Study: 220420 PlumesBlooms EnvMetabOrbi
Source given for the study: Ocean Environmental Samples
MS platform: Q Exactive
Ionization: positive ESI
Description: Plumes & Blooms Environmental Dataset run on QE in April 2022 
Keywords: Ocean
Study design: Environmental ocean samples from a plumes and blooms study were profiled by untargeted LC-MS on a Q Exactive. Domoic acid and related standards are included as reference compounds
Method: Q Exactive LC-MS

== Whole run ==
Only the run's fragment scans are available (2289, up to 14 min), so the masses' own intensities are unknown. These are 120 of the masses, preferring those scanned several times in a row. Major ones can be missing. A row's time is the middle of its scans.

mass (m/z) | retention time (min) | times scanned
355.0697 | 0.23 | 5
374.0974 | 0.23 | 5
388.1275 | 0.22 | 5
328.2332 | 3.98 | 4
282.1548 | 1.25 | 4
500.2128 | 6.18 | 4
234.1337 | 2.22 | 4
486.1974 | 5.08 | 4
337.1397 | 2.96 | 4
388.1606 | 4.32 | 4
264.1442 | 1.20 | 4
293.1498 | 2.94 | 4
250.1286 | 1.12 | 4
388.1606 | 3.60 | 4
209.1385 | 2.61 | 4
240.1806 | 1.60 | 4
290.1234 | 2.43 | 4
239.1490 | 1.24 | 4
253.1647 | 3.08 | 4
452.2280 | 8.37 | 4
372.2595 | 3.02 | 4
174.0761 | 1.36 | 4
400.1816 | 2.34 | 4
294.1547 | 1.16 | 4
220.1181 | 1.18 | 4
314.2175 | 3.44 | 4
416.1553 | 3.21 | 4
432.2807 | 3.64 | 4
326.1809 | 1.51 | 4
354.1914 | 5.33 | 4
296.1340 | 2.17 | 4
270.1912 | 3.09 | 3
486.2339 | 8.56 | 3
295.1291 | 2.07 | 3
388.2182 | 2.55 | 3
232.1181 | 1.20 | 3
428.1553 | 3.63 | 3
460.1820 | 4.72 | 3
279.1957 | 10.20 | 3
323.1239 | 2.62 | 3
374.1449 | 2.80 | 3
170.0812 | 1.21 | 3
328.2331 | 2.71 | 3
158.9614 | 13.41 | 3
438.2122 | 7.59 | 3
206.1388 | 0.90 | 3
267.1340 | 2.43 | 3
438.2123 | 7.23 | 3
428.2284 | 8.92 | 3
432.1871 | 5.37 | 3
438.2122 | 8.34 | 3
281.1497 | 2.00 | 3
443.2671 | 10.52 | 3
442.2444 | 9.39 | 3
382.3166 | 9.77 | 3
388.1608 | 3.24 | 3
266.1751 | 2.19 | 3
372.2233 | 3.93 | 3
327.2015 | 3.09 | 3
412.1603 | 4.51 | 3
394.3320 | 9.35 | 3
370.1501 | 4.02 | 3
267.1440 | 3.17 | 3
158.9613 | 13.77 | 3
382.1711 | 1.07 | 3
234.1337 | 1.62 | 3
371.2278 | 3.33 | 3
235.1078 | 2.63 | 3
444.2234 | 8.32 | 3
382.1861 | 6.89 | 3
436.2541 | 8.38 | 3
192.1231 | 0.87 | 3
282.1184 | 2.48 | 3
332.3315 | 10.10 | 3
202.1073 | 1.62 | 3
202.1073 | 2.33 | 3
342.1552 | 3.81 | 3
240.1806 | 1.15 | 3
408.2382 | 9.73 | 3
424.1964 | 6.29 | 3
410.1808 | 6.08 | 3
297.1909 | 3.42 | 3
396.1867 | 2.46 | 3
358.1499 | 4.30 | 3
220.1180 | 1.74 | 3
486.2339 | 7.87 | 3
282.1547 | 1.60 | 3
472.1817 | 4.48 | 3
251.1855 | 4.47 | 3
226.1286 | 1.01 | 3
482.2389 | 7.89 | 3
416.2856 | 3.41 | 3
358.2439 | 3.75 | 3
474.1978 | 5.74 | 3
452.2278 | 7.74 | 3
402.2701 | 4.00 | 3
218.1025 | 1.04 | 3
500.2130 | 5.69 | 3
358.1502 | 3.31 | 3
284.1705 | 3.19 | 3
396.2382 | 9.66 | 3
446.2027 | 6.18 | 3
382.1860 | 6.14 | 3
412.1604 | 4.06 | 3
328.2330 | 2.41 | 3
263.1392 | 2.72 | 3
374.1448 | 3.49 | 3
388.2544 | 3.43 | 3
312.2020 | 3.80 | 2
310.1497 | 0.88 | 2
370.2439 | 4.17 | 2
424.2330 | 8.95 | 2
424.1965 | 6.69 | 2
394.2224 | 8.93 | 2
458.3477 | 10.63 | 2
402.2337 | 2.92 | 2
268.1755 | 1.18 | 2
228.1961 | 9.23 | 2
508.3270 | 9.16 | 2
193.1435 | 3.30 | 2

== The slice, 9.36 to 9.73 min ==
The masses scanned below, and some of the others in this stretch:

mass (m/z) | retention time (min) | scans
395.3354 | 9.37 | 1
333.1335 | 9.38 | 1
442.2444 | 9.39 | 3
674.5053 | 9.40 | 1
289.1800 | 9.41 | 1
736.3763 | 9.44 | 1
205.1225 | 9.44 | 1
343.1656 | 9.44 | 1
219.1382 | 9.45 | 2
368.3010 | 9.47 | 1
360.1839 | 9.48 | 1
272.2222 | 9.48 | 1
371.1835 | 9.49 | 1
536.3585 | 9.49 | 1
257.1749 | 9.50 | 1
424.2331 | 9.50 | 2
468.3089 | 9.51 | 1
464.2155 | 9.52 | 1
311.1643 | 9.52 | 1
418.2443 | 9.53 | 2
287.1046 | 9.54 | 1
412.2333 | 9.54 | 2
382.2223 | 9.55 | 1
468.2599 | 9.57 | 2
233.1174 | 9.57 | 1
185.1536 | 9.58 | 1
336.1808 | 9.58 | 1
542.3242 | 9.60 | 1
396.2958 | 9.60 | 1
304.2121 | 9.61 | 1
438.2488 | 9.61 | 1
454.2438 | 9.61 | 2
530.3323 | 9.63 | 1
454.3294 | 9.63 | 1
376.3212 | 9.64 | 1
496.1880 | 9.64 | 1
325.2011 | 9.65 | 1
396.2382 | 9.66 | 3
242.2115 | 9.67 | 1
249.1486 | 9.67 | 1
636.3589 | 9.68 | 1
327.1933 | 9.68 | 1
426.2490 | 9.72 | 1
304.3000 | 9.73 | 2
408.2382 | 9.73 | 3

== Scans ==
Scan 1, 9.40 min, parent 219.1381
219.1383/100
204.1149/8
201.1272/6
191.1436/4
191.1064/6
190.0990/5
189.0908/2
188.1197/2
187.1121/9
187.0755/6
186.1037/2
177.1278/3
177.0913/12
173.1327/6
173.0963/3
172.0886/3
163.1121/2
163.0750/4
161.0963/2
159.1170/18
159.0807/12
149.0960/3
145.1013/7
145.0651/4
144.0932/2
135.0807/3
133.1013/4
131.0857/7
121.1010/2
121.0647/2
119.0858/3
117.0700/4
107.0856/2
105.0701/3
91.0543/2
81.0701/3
The ion is C14H19O2+.
Peaks:
- 219.1383 = C14H19O2+ (precursor)
- 204.1149 = C13H16O2+•
- 201.1272 = C14H17O+
- 191.1436 = C13H19O+
- 191.1064 = C12H15O2+
- 190.0990 = C12H14O2+•
- 189.0908 = C12H13O2+
- 188.1197 = C13H16O+•
- 187.1121 = C13H15O+
- 186.1037 = C13H14O+•
- 177.1278 = C12H17O+
- 177.0913 = C11H13O2+
- 173.1327 = C13H17+
- 173.0963 = C12H13O+
- 172.0886 = C12H12O+•
- 163.1121 = C11H15O+
- 163.0750 = C10H11O2+
- 161.0963 = C11H13O+
- 159.1170 = C12H15+
- 159.0807 = C11H11O+
- 149.0960 = C10H13O+
- 145.1013 = C11H13+
- 145.0651 = C10H9O+
- 144.0932 = C11H12+•
- 135.0807 = C9H11O+
- 133.1013 = C10H13+
- 131.0857 = C10H11+
- 121.1010 = C9H13+
- 121.0647 = C8H9O+
- 119.0858 = C9H11+
- 117.0700 = C9H9+
- 107.0856 = C8H11+
- 105.0701 = C8H9+
- 91.0543 = C7H7+
- 81.0701 = C6H9+

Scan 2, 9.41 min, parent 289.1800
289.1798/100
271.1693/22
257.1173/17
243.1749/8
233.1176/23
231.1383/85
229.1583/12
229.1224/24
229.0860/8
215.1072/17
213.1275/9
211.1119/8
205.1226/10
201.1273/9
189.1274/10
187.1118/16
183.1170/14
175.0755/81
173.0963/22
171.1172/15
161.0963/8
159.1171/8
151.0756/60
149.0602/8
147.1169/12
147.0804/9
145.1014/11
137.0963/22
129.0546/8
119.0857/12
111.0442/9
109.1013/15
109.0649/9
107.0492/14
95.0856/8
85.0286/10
The ion is C18H25O3+.
Peaks:
- 289.1798 = C18H25O3+ (precursor)
- 271.1693 = C18H23O2+
- 243.1749 = C17H23O+
- 233.1176 = C14H17O3+
- 231.1383 = C15H19O2+
- 229.1583 = C16H21O+
- 229.1224 = C15H17O2+
- 215.1072 = C14H15O2+
- 213.1275 = C15H17O+
- 211.1119 = C15H15O+
- 205.1226 = C13H17O2+
- 201.1273 = C14H17O+
- 189.1274 = C13H17O+
- 187.1118 = C13H15O+
- 183.1170 = C14H15+
- 175.0755 = C11H11O2+
- 173.0963 = C12H13O+
- 171.1172 = C13H15+
- 161.0963 = C11H13O+
- 159.1171 = C12H15+
- 151.0756 = C9H11O2+
- 149.0602 = C9H9O2+
- 147.1169 = C11H15+
- 147.0804 = C10H11O+
- 145.1014 = C11H13+
- 137.0963 = C9H13O+
- 129.0546 = C6H9O3+
- 119.0857 = C9H11+
- 111.0442 = C6H7O2+
- 109.1013 = C8H13+
- 109.0649 = C7H9O+
- 107.0492 = C7H7O+
- 95.0856 = C7H11+
- 85.0286 = C4H5O2+

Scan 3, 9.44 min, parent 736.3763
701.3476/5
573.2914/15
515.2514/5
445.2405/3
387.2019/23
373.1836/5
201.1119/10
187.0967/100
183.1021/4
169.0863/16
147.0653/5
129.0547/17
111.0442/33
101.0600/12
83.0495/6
C34H58NO16+; most likely C34H54O16 as [M+NH4]+. No structure assigned.
Peaks:
- 573.2914 = C28H45O12+
- 387.2019 = C19H31O8+
- 201.1119 = C10H17O4+
- 187.0967 = C9H15O4+
- 169.0863 = C9H13O3+
- 147.0653 = C6H11O4+
- 129.0547 = C6H9O3+
- 111.0442 = C6H7O2+
- 101.0600 = C5H9O2+
- 83.0495 = C5H7O+

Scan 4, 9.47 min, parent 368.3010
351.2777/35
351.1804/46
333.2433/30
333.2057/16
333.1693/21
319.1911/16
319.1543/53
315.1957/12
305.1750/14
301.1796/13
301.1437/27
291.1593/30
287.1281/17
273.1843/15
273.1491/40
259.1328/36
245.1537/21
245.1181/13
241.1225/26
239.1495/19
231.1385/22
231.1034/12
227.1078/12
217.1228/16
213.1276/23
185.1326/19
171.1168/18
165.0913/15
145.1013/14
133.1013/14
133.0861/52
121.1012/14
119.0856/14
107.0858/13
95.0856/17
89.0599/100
C18H42NO6+; most likely C18H38O6 as [M+NH4]+. No structure assigned.

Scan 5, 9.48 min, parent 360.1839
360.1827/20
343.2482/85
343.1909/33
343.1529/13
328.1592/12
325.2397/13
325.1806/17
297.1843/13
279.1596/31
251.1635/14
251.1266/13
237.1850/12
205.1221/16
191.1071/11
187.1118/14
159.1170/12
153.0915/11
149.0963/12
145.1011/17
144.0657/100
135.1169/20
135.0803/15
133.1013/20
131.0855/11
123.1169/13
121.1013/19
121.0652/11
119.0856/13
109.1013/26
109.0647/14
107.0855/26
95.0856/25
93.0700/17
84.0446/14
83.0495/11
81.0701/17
Best ion formula, uncertain: C17H30NO5S+.
Peaks:
- 360.1827 = C17H30NO5S+ (precursor)
- 279.1596 = C16H23O4+
- 251.1635 = C15H23O3+
- 237.1850 = C15H25O2+
- 205.1221 = C13H17O2+
- 191.1071 = C12H15O2+
- 187.1118 = C13H15O+
- 159.1170 = C12H15+
- 153.0915 = C9H13O2+
- 149.0963 = C10H13O+
- 145.1011 = C11H13+
- 144.0657 = C6H10NO3+
- 135.1169 = C10H15+
- 135.0803 = C9H11O+
- 133.1013 = C10H13+
- 131.0855 = C10H11+
- 123.1169 = C9H15+
- 121.1013 = C9H13+
- 121.0652 = C8H9O+
- 119.0856 = C9H11+
- 109.1013 = C8H13+
- 109.0647 = C7H9O+
- 107.0855 = C8H11+
- 95.0856 = C7H11+
- 93.0700 = C7H9+
- 84.0446 = C4H6NO+
- 83.0495 = C5H7O+
- 81.0701 = C6H9+

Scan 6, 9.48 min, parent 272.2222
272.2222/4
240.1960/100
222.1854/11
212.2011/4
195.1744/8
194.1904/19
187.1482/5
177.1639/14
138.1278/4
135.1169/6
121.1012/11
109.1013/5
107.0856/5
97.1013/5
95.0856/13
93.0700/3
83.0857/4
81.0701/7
The ion is C15H30NO3+.
Peaks:
- 272.2222 = C15H30NO3+ (precursor)
- 240.1960 = C14H26NO2+
- 222.1854 = C14H24NO+
- 212.2011 = C13H26NO+
- 195.1744 = C13H23O+
- 194.1904 = C13H24N+
- 187.1482 = C14H19+
- 177.1639 = C13H21+
- 135.1169 = C10H15+
- 121.1012 = C9H13+
- 109.1013 = C8H13+
- 107.0856 = C8H11+
- 97.1013 = C7H13+
- 95.0856 = C7H11+
- 81.0701 = C6H9+

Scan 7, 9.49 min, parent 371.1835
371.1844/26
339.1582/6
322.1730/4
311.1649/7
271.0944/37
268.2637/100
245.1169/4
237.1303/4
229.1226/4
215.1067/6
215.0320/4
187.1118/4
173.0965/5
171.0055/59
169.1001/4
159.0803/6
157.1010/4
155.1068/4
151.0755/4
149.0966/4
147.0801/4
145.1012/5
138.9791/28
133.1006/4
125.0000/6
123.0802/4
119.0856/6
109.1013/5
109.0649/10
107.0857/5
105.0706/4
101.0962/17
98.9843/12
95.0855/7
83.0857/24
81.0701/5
Best ion formula, uncertain: C20H28NaO5+. This ion alone may not settle the call.
Peaks:
- 371.1844 = C20H28NaO5+ (precursor)
- 311.1649 = C20H23O3+
- 271.0944 = C14H16NaO4+
- 245.1169 = C15H17O3+
- 229.1226 = C15H17O2+
- 215.1067 = C14H15O2+
- 187.1118 = C13H15O+
- 173.0965 = C12H13O+
- 159.0803 = C11H11O+
- 157.1010 = C12H13+
- 155.1068 = C9H15O2+
- 151.0755 = C9H11O2+
- 149.0966 = C10H13O+
- 145.1012 = C11H13+
- 123.0802 = C8H11O+
- 119.0856 = C9H11+
- 109.1013 = C8H13+
- 109.0649 = C7H9O+
- 107.0857 = C8H11+
- 101.0962 = C6H13O+
- 95.0855 = C7H11+
- 83.0857 = C6H11+
- 81.0701 = C6H9+

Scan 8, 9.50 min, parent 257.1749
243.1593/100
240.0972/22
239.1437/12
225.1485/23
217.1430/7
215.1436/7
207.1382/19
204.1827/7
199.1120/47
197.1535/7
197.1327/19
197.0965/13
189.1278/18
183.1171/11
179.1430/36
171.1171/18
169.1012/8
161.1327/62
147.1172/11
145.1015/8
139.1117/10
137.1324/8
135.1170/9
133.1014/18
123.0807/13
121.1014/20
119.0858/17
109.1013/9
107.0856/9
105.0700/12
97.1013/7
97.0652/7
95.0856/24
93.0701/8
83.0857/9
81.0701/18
Tentatively the lipid FA 13:2;O2 methyl ester (C14H24O4, [M+H]+).
Peaks:
- 243.1593 = C13H23O4+
- 225.1485 = C13H21O3+
- 217.1430 = C11H21O4+
- 207.1382 = C13H19O2+
- 197.1535 = C12H21O2+
- 189.1278 = C13H17O+
- 179.1430 = C12H19O+
- 171.1171 = C13H15+
- 169.1012 = C13H13+
- 161.1327 = C12H17+
- 147.1172 = C11H15+
- 145.1015 = C11H13+
- 139.1117 = C9H15O+
- 137.1324 = C10H17+
- 135.1170 = C10H15+
- 133.1014 = C10H13+
- 123.0807 = C8H11O+
- 121.1014 = C9H13+
- 119.0858 = C9H11+
- 109.1013 = C8H13+
- 107.0856 = C8H11+
- 105.0700 = C8H9+
- 97.1013 = C7H13+
- 97.0652 = C6H9O+
- 95.0856 = C7H11+
- 93.0701 = C7H9+
- 83.0857 = C6H11+
- 81.0701 = C6H9+

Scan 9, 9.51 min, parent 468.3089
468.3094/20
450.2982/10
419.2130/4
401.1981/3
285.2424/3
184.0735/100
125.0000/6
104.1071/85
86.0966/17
Fragments are those of a lysophosphatidylcholine. Mass fits LPC 14:0, C22H46NO7P, as [M+H]+.
Peaks:
- 468.3094 = C22H47NO7P+ (precursor)
- 450.2982 = C22H45NO6P+
- 184.0735 = C5H15NO4P+
- 125.0000 = C2H6O4P+
- 104.1071 = C5H14NO+
- 86.0966 = C5H12N+

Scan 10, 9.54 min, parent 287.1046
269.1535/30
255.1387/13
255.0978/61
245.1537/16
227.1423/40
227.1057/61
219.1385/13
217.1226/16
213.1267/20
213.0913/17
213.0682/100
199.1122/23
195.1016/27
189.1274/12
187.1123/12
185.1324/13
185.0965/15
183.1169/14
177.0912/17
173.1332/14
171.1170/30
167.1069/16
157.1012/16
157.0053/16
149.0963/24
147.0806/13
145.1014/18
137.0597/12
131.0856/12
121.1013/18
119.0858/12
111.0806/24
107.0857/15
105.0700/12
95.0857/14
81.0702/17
Best ion formula, uncertain: C15H20KO3+.
Peaks:
- 219.1385 = C14H19O2+
- 217.1226 = C14H17O2+
- 213.1267 = C15H17O+
- 213.0682 = C12H14KO+
- 199.1122 = C14H15O+
- 195.1016 = C11H15O3+
- 189.1274 = C13H17O+
- 187.1123 = C13H15O+
- 185.1324 = C14H17+
- 185.0965 = C13H13O+
- 183.1169 = C14H15+
- 177.0912 = C11H13O2+
- 173.1332 = C13H17+
- 171.1170 = C13H15+
- 167.1069 = C10H15O2+
- 157.1012 = C12H13+
- 157.0053 = C8H6KO+
- 149.0963 = C10H13O+
- 147.0806 = C10H11O+
- 145.1014 = C11H13+
- 137.0597 = C8H9O2+
- 131.0856 = C10H11+
- 121.1013 = C9H13+
- 119.0858 = C9H11+
- 111.0806 = C7H11O+
- 107.0857 = C8H11+
- 105.0700 = C8H9+
- 95.0857 = C7H11+
- 81.0702 = C6H9+

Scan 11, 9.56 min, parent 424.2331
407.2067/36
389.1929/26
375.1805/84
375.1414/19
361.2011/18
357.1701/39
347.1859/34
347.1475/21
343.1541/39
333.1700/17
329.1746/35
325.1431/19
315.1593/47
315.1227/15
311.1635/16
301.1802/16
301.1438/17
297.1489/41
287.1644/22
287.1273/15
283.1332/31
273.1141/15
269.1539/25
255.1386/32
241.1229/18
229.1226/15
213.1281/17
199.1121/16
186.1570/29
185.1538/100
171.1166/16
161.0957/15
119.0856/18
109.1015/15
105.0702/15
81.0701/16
C22H34NO7+; most likely C22H30O7 as [M+NH4]+. No structure assigned.
Peaks:
- 407.2067 = C22H31O7+
- 375.1805 = C21H27O6+
- 361.2011 = C21H29O5+
- 357.1701 = C21H25O5+
- 347.1859 = C20H27O5+
- 343.1541 = C20H23O5+
- 333.1700 = C19H25O5+
- 329.1746 = C20H25O4+
- 325.1431 = C20H21O4+
- 315.1593 = C19H23O4+
- 311.1635 = C20H23O3+
- 301.1802 = C19H25O3+
- 297.1489 = C19H21O3+
- 287.1644 = C18H23O3+
- 229.1226 = C15H17O2+
- 213.1281 = C15H17O+
- 199.1121 = C14H15O+
- 185.1538 = C11H21O2+
- 171.1166 = C13H15+
- 161.0957 = C11H13O+
- 119.0856 = C9H11+
- 109.1015 = C8H13+
- 105.0702 = C8H9+
- 81.0701 = C6H9+

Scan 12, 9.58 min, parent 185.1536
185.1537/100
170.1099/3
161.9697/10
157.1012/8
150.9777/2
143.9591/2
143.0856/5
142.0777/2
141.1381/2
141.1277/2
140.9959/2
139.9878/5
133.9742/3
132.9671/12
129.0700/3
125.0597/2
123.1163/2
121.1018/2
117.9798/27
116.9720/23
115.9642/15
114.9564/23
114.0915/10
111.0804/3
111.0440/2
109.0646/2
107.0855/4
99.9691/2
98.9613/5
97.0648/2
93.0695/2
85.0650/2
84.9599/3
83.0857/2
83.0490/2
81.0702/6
Likely inorganic or metal-containing ion.

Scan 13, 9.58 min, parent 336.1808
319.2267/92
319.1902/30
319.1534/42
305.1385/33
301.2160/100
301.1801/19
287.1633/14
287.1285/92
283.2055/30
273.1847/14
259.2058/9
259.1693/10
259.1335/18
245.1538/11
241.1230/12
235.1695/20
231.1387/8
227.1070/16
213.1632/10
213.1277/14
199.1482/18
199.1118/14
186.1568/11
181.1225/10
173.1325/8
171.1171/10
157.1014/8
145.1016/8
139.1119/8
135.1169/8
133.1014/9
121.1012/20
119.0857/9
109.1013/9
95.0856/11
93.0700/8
C18H26NO5+; most likely C18H22O5 as [M+NH4]+. No structure assigned.
Peaks:
- 319.1534 = C18H23O5+
- 305.1385 = C17H21O5+
- 287.1285 = C17H19O4+
- 259.1693 = C17H23O2+
- 259.1335 = C16H19O3+
- 245.1538 = C16H21O2+
- 241.1230 = C16H17O2+
- 235.1695 = C15H23O2+
- 231.1387 = C15H19O2+
- 227.1070 = C15H15O2+
- 213.1632 = C16H21+
- 213.1277 = C15H17O+
- 199.1482 = C15H19+
- 199.1118 = C14H15O+
- 181.1225 = C11H17O2+
- 173.1325 = C13H17+
- 171.1171 = C13H15+
- 157.1014 = C12H13+
- 145.1016 = C11H13+
- 139.1119 = C9H15O+
- 135.1169 = C10H15+
- 133.1014 = C10H13+
- 121.1012 = C9H13+
- 119.0857 = C9H11+
- 109.1013 = C8H13+
- 95.0856 = C7H11+
- 93.0700 = C7H9+

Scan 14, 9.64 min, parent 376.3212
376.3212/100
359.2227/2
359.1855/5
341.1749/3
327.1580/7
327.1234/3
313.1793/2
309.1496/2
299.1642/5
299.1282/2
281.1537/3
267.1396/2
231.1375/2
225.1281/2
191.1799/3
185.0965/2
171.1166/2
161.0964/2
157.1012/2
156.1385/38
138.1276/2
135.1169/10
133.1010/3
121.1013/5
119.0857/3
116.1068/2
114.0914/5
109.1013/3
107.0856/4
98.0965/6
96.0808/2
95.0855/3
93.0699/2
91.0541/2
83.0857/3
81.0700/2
Best ion formula, uncertain: C24H42NO2+.
Peaks:
- 376.3212 = C24H42NO2+ (precursor)
- 191.1799 = C14H23+
- 185.0965 = C13H13O+
- 171.1166 = C13H15+
- 161.0964 = C11H13O+
- 157.1012 = C12H13+
- 156.1385 = C9H18NO+
- 138.1276 = C9H16N+
- 135.1169 = C10H15+
- 133.1010 = C10H13+
- 121.1013 = C9H13+
- 119.0857 = C9H11+
- 116.1068 = C6H14NO+
- 114.0914 = C6H12NO+
- 109.1013 = C8H13+
- 107.0856 = C8H11+
- 98.0965 = C6H12N+
- 96.0808 = C6H10N+
- 95.0855 = C7H11+
- 93.0699 = C7H9+
- 91.0541 = C7H7+
- 83.0857 = C6H11+
- 81.0700 = C6H9+

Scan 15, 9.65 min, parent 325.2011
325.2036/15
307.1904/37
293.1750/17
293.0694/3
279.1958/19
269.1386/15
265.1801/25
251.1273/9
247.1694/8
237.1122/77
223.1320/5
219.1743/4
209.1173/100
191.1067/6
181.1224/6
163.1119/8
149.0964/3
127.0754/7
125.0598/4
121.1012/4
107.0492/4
The ion is C18H29O5+.
Peaks:
- 325.2036 = C18H29O5+ (precursor)
- 307.1904 = C18H27O4+
- 293.1750 = C17H25O4+
- 279.1958 = C17H27O3+
- 269.1386 = C14H21O5+
- 265.1801 = C16H25O3+
- 251.1273 = C14H19O4+
- 247.1694 = C16H23O2+
- 237.1122 = C13H17O4+
- 209.1173 = C12H17O3+
- 191.1067 = C12H15O2+
- 181.1224 = C11H17O2+
- 163.1119 = C11H15O+
- 127.0754 = C7H11O2+
- 107.0492 = C7H7O+

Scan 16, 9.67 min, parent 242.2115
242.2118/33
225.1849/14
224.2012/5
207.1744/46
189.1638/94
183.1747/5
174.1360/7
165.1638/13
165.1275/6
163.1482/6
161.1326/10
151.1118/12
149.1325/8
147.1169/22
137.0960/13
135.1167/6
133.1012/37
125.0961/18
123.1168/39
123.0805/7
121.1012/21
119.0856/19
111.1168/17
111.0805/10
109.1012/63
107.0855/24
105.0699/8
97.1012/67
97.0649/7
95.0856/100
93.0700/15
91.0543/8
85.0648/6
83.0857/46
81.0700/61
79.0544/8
The ion is C14H28NO2+.
Peaks:
- 242.2118 = C14H28NO2+ (precursor)
- 225.1849 = C14H25O2+
- 224.2012 = C14H26NO+
- 207.1744 = C14H23O+
- 189.1638 = C14H21+
- 183.1747 = C12H23O+
- 165.1638 = C12H21+
- 165.1275 = C11H17O+
- 163.1482 = C12H19+
- 161.1326 = C12H17+
- 149.1325 = C11H17+
- 147.1169 = C11H15+
- 133.1012 = C10H13+
- 125.0961 = C8H13O+
- 123.1168 = C9H15+
- 123.0805 = C8H11O+
- 121.1012 = C9H13+
- 119.0856 = C9H11+
- 111.1168 = C8H15+
- 111.0805 = C7H11O+
- 109.1012 = C8H13+
- 107.0855 = C8H11+
- 105.0699 = C8H9+
- 97.1012 = C7H13+
- 97.0649 = C6H9O+
- 95.0856 = C7H11+
- 93.0700 = C7H9+
- 91.0543 = C7H7+
- 85.0648 = C5H9O+
- 83.0857 = C6H11+
- 81.0700 = C6H9+
- 79.0544 = C6H7+

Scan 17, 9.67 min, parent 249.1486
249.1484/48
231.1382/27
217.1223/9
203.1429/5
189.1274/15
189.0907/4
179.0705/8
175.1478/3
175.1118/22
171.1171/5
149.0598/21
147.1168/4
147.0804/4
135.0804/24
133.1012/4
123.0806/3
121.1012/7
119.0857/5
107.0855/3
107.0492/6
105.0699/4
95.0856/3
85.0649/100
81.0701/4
The ion is C15H21O3+.
Peaks:
- 249.1484 = C15H21O3+ (precursor)
- 231.1382 = C15H19O2+
- 217.1223 = C14H17O2+
- 203.1429 = C14H19O+
- 189.1274 = C13H17O+
- 189.0907 = C12H13O2+
- 179.0705 = C10H11O3+
- 175.1118 = C12H15O+
- 171.1171 = C13H15+
- 149.0598 = C9H9O2+
- 147.0804 = C10H11O+
- 135.0804 = C9H11O+
- 121.1012 = C9H13+
- 119.0857 = C9H11+
- 107.0492 = C7H7O+
- 85.0649 = C5H9O+

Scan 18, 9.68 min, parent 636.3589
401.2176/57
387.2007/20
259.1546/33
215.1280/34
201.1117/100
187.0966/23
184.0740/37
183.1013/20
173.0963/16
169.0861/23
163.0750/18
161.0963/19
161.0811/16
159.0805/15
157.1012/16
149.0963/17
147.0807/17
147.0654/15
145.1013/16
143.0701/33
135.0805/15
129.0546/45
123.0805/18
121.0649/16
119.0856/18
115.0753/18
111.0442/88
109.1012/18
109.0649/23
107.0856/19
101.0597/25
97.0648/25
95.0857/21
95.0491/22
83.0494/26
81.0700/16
Ranked ion formulas (unconfirmed): C30H54NO13+, score 0.82. Top candidate: [M+NH4]+ of C30H50O13. If C30H54NO13+: assigned ions: 401.2176 C20H33O8+, 387.2007 C19H31O8+, 259.1546 C13H23O5+, 215.1280 C11H19O4+, 201.1117 C10H17O4+, 187.0966 C9H15O4+, 183.1013 C10H15O3+, 173.0963 C12H13O+, 169.0861 C9H13O3+, 163.0750 C10H11O2+, 161.0963 C11H13O+, 161.0811 C7H13O4+, 159.0805 C11H11O+, 157.1012 C12H13+, 149.0963 C10H13O+, 147.0807 C10H11O+, 147.0654 C6H11O4+, 145.1013 C11H13+, 143.0701 C7H11O3+, 135.0805 C9H11O+, 129.0546 C6H9O3+, 123.0805 C8H11O+, 121.0649 C8H9O+, 119.0856 C9H11+, 115.0753 C6H11O2+, 111.0442 C6H7O2+, 109.1012 C8H13+, 109.0649 C7H9O+, 107.0856 C8H11+, 101.0597 C5H9O2+, 97.0648 C6H9O+, 95.0857 C7H11+, 95.0491 C6H7O+, 83.0494 C5H7O+, 81.0700 C6H9+.

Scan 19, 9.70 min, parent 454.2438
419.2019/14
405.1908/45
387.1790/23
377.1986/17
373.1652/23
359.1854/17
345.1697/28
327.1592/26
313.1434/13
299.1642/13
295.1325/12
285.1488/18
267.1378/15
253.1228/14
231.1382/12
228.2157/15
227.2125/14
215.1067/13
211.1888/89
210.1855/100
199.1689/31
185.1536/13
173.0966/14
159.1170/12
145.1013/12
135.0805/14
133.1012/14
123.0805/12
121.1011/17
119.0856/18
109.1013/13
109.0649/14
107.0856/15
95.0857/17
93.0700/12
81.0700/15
The ion is C23H36NO8+.
Peaks:
- 405.1908 = C22H29O7+
- 373.1652 = C21H25O6+
- 359.1854 = C21H27O5+
- 345.1697 = C20H25O5+
- 327.1592 = C20H23O4+
- 231.1382 = C15H19O2+
- 215.1067 = C14H15O2+
- 210.1855 = C13H24NO+
- 199.1689 = C12H23O2+
- 185.1536 = C11H21O2+
- 173.0966 = C12H13O+
- 159.1170 = C12H15+
- 145.1013 = C11H13+
- 135.0805 = C9H11O+
- 133.1012 = C10H13+
- 123.0805 = C8H11O+
- 121.1011 = C9H13+
- 119.0856 = C9H11+
- 109.1013 = C8H13+
- 109.0649 = C7H9O+
- 107.0856 = C8H11+
- 95.0857 = C7H11+
- 93.0700 = C7H9+
- 81.0700 = C6H9+

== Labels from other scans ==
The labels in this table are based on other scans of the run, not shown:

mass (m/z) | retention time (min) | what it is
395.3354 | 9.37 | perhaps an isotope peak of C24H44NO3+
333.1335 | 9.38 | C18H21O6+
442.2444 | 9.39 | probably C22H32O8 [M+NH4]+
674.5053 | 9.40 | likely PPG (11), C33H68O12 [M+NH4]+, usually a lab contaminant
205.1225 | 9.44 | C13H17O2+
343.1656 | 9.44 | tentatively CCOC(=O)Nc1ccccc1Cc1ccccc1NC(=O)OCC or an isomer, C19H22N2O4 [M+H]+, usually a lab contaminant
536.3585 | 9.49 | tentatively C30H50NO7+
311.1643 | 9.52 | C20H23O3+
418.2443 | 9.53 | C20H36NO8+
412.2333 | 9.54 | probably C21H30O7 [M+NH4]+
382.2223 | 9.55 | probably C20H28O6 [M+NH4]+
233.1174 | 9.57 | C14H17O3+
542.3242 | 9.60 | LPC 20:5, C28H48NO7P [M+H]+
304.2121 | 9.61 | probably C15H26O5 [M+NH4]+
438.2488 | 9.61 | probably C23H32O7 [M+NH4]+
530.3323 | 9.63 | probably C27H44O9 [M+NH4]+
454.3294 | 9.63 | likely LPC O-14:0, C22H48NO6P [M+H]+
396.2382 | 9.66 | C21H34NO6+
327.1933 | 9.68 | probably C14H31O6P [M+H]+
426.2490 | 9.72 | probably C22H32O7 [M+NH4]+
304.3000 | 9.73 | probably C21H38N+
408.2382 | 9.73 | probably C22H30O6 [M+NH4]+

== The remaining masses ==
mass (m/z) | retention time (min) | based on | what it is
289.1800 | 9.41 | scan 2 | C18H25O3+
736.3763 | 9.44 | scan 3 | probably C34H54O16 [M+NH4]+
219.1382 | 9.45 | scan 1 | C14H19O2+
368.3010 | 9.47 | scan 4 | probably C18H38O6 [M+NH4]+
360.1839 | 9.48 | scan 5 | tentatively C17H30NO5S+
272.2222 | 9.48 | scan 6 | C15H30NO3+
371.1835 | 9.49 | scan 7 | tentatively C20H28NaO5+
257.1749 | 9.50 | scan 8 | tentatively FA 13:2;O2 methyl ester, C14H24O4 [M+H]+
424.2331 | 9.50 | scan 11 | probably C22H30O7 [M+NH4]+
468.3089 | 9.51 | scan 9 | LPC 14:0, C22H46NO7P [M+H]+
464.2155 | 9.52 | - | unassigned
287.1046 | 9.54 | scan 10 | tentatively C15H20KO3+
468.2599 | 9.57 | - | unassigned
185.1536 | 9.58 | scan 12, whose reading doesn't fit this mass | unassigned
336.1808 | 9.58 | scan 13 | probably C18H22O5 [M+NH4]+
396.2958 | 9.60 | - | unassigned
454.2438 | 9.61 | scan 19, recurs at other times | C23H36NO8+ (perhaps background, or a peak's tail)
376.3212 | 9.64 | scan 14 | tentatively C24H42NO2+
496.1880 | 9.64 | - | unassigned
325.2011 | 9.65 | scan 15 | C18H29O5+
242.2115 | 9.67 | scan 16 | C14H28NO2+
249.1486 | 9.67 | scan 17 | C15H21O3+
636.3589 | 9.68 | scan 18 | unassigned